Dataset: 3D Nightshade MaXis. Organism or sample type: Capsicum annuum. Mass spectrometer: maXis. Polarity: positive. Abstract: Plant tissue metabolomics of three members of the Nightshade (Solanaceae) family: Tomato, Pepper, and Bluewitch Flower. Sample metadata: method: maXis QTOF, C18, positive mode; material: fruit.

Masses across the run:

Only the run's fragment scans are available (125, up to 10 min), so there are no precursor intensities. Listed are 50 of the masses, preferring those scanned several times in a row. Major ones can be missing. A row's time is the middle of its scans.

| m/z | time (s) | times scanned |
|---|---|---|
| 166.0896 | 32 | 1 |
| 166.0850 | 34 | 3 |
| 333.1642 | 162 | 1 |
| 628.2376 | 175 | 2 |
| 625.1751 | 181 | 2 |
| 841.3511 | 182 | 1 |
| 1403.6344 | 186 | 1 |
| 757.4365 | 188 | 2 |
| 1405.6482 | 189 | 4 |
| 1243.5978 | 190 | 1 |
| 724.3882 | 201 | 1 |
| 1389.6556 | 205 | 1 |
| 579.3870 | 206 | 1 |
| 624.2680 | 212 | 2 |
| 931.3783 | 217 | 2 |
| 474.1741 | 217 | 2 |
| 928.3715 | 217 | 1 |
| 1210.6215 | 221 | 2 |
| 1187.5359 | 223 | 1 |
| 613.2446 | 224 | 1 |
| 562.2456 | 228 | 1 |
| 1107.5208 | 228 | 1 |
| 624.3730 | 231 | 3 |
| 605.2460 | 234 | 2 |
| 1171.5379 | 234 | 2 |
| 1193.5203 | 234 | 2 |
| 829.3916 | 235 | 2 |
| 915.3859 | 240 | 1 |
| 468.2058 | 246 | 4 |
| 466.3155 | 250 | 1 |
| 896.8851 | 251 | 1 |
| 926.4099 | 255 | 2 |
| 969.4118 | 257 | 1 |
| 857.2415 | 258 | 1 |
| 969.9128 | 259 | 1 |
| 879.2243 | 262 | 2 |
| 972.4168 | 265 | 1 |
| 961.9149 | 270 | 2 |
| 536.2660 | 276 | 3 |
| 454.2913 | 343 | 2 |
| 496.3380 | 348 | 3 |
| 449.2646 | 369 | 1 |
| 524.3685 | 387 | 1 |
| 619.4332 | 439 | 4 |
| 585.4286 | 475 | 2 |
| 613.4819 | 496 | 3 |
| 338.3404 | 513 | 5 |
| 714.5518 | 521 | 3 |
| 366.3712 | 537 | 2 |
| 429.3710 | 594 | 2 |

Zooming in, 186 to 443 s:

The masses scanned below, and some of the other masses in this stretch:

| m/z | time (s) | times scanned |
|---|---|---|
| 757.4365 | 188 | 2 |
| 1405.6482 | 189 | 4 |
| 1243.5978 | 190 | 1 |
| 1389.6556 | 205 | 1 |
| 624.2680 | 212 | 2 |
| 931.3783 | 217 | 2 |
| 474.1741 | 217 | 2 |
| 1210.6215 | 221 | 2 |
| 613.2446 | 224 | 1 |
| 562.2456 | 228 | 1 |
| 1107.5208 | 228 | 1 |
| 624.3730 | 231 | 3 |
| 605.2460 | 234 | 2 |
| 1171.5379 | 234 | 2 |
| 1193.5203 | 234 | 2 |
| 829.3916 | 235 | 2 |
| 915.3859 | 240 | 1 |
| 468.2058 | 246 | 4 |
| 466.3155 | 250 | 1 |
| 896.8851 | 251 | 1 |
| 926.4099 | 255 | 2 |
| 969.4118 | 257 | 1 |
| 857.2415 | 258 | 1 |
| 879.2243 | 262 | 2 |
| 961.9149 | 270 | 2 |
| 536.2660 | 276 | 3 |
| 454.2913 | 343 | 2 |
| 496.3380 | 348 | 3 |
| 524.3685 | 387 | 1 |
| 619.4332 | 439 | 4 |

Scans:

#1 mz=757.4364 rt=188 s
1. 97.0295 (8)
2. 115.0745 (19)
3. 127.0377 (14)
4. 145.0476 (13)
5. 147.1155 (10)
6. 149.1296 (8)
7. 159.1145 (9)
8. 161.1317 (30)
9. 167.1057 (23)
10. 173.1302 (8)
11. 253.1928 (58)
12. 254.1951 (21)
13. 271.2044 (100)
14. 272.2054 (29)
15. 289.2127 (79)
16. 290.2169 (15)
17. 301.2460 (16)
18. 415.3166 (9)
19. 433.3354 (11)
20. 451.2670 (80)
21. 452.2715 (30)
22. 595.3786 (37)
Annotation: Precursor loses C12H20O10 to 433.3354. Fragments with one fitting formula: 97.0295 C5H5O2+. No confident formula. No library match.

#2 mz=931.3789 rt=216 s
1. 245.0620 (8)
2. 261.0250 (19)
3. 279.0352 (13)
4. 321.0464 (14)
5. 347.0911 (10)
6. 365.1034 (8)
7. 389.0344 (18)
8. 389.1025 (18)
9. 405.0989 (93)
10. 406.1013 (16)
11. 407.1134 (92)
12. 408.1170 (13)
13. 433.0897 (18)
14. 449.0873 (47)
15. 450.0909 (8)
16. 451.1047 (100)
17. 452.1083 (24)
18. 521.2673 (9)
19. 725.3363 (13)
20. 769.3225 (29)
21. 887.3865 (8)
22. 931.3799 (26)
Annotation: Tentative composition C41H64NaO22+. Estimated probability 0.69.
Assigned peaks:
  245.0620 C8H14NaO7+
  261.0250 C9H9O9+
  279.0352 C9H11O10+
  321.0464 C11H13O11+
  769.3225 C35H54NaO17+
  887.3865 C40H64NaO20+ (loss of CO2)
  931.3799 C41H64NaO22+ (precursor)

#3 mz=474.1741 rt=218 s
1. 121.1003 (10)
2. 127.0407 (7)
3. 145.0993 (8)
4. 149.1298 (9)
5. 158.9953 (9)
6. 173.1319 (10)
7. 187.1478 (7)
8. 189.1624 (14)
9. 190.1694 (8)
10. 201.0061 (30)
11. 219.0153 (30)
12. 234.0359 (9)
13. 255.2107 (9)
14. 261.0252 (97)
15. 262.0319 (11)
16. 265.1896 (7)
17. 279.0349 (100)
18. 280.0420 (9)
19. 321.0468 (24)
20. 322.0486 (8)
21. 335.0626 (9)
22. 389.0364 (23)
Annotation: Tentative formulas, best first: C22H29NNaO9+, score 0.09. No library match.

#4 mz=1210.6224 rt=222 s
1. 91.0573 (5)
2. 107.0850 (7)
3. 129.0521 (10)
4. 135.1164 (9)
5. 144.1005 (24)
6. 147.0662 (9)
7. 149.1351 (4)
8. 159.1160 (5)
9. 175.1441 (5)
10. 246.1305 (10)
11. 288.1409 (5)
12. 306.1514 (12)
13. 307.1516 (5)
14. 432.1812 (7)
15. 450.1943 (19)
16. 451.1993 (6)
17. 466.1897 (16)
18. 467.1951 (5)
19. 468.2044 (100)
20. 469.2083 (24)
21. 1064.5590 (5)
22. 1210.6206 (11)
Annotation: Tentative composition C57H96NO26+. Estimated probability 0.54.
Assigned peaks:
  107.0850 C8H11+
  135.1164 C10H15+
  144.1005 C7H14NO2+
  147.0662 C6H11O4+
  159.1160 C12H15+
  307.1516 C17H23O5+
  432.1812 C26H26NO5+
  1064.5590 C51H86NO22+
  1210.6206 C57H96NO26+ (precursor)

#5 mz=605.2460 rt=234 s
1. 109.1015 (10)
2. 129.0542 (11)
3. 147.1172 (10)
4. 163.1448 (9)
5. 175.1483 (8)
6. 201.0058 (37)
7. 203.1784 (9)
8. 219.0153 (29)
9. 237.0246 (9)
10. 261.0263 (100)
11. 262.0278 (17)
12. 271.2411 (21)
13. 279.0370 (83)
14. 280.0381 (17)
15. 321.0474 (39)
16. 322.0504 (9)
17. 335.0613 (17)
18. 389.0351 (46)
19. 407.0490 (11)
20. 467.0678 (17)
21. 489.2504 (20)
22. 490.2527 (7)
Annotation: Fragments with one fitting formula: 147.1172 C11H15+, 109.1015 C8H13+. No confident formula. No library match.

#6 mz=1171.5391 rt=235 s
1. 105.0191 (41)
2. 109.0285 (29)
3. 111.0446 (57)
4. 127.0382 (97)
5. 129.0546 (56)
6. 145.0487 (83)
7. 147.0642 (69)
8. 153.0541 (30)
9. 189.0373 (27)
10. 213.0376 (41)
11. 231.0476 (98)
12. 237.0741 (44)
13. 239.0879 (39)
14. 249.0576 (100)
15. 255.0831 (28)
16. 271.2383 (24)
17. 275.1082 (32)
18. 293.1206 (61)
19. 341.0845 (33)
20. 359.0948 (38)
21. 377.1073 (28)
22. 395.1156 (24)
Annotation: Ion formula C53H87O28+; adduct and structure open. Estimated probability 0.91.
Assigned peaks:
  105.0191 C3H5O4+
  109.0285 C6H5O2+
  111.0446 C6H7O2+
  127.0382 C6H7O3+
  129.0546 C6H9O3+
  145.0487 C6H9O4+
  147.0642 C6H11O4+
  153.0541 C8H9O3+
  213.0376 C9H9O6+
  237.0741 C12H13O5+
  275.1082 C19H15O2+
  293.1206 C12H21O8+
  341.0845 C15H17O9+
  359.0948 C15H19O10+
  377.1073 C15H21O11+

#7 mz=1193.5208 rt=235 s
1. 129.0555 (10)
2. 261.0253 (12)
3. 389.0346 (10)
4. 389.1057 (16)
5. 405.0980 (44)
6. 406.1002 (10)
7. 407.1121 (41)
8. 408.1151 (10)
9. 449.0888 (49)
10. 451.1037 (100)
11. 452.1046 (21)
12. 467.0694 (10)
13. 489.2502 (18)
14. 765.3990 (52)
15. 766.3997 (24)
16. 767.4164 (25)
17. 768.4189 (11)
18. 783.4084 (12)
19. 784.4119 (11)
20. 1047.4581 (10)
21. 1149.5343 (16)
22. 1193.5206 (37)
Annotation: Likely formula C53H86O28 ([M+Na]+, ion C53H86NaO28+). This ion alone may not settle the call. Estimated probability 0.77.
Assigned peaks:
  129.0555 C6H9O3+
  261.0253 C9H9O9+
  783.4084 C38H64NaO15+
  1047.4581 C47H76NaO24+
  1149.5343 C52H86NaO26+ (loss of CO2)
  1193.5206 C53H86NaO28+ (precursor)

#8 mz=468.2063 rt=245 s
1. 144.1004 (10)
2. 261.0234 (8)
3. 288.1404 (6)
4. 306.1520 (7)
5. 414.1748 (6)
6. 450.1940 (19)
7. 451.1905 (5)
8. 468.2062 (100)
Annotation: Precursor loses H2O to 450.1940, 3 H2O to 414.1748, C6H10O5 to 306.1520, C12H20O10 to 144.1004. No confident formula. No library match.

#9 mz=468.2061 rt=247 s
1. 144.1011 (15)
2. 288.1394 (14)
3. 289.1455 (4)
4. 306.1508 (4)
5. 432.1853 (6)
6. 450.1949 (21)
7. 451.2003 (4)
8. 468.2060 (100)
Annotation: Tentative composition C19H34NO12+. Estimated probability 0.62.
Assigned peaks:
  144.1011 C7H14NO2+
  432.1853 C19H30NO10+ (loss of 2 H2O)
  450.1949 C19H32NO11+ (loss of H2O)
  468.2060 C19H34NO12+ (precursor)

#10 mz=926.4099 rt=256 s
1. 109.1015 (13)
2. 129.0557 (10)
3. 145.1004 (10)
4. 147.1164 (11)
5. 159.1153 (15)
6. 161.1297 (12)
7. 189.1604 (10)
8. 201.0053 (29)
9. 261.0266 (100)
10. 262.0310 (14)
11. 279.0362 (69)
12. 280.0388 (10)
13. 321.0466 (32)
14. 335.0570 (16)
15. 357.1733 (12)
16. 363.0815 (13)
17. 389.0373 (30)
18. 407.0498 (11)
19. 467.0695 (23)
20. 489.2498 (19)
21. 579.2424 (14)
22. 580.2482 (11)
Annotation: Fragments with one fitting formula: 147.1164 C11H15+, 109.1015 C8H13+. No confident formula. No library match.

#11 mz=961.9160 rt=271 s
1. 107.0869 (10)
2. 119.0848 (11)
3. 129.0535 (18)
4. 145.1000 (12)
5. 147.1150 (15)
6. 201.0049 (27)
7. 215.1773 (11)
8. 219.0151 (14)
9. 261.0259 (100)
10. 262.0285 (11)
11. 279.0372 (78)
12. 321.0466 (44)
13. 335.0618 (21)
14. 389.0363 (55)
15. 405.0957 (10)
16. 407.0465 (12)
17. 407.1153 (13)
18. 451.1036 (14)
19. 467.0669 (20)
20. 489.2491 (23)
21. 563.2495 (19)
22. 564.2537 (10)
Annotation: No confident formula. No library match.

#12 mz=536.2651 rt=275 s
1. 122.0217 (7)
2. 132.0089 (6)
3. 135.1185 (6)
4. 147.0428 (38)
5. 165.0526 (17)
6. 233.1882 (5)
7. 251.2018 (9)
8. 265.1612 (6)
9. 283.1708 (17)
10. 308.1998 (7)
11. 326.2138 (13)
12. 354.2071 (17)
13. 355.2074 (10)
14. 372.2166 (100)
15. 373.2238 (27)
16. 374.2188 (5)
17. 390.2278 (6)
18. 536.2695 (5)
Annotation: Tentative formulas, best first: C26H43NNaO7S+, score 0.14. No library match.

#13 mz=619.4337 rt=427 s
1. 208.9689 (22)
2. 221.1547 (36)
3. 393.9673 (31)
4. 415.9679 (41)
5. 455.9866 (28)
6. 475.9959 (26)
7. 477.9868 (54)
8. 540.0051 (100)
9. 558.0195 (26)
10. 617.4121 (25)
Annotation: Ion formula C40H59O5+; adduct and structure open. This scan alone may not settle the call. Much of the strong signal is not assigned to this ion.

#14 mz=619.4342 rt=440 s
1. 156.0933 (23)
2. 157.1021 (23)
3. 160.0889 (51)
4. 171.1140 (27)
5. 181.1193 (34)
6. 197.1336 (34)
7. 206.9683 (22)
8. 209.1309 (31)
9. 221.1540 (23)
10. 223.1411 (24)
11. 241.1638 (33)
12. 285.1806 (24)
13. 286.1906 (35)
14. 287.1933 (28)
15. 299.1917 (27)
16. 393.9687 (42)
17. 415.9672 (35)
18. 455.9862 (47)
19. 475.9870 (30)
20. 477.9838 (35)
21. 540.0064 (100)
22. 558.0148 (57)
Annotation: Ion formula C40H59O5+; adduct and structure open. This scan alone may not settle the call. Much of the strong signal is not assigned to this ion.

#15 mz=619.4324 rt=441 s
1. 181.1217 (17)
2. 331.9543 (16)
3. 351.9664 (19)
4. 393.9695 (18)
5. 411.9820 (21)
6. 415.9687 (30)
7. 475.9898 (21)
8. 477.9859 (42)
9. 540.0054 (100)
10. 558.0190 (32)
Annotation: Ion formula C40H59O5+; adduct and structure open. This scan alone may not settle the call. Much of the strong signal is not assigned to this ion.

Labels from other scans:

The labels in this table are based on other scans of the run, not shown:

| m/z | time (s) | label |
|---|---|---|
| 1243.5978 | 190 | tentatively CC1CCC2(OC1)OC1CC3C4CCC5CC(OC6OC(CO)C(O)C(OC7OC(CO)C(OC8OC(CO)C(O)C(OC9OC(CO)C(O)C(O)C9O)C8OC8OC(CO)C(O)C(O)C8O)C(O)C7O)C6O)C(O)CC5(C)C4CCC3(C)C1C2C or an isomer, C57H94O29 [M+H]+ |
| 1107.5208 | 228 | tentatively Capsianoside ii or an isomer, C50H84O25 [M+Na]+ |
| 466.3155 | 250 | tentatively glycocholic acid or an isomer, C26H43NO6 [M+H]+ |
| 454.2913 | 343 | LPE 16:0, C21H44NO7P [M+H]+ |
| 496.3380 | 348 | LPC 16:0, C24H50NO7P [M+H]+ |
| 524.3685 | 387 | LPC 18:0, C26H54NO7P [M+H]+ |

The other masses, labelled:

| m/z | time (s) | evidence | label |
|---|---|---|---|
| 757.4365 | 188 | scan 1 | unlabelled |
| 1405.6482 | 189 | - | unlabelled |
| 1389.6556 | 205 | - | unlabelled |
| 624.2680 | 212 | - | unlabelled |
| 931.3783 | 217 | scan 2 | tentatively C41H64NaO22+ |
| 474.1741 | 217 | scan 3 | unlabelled |
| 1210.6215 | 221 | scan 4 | tentatively C57H96NO26+ |
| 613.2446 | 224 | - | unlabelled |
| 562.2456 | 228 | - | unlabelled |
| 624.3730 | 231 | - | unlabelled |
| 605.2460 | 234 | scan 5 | unlabelled |
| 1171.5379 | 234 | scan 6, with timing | probably [M+H]+ of the molecule that gives 1193.5203 (C53H86O28) |
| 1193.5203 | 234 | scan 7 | probably C53H86O28 [M+Na]+ |
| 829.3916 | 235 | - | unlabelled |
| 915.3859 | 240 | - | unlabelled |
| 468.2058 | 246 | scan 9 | tentatively C19H34NO12+ |
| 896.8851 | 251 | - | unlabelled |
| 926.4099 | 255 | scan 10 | unlabelled |
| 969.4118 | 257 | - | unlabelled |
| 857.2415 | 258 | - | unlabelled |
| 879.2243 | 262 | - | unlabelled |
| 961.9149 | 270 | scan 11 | unlabelled |
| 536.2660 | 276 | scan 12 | unlabelled |
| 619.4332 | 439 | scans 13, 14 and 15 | probably C40H59O5+ (the spectrum may be mixed) |

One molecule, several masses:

- At 234 s, 2 masses probably come from one molecule, C53H86O28: 1193.5203 [M+Na]+ and 1171.5379 [M+H]+.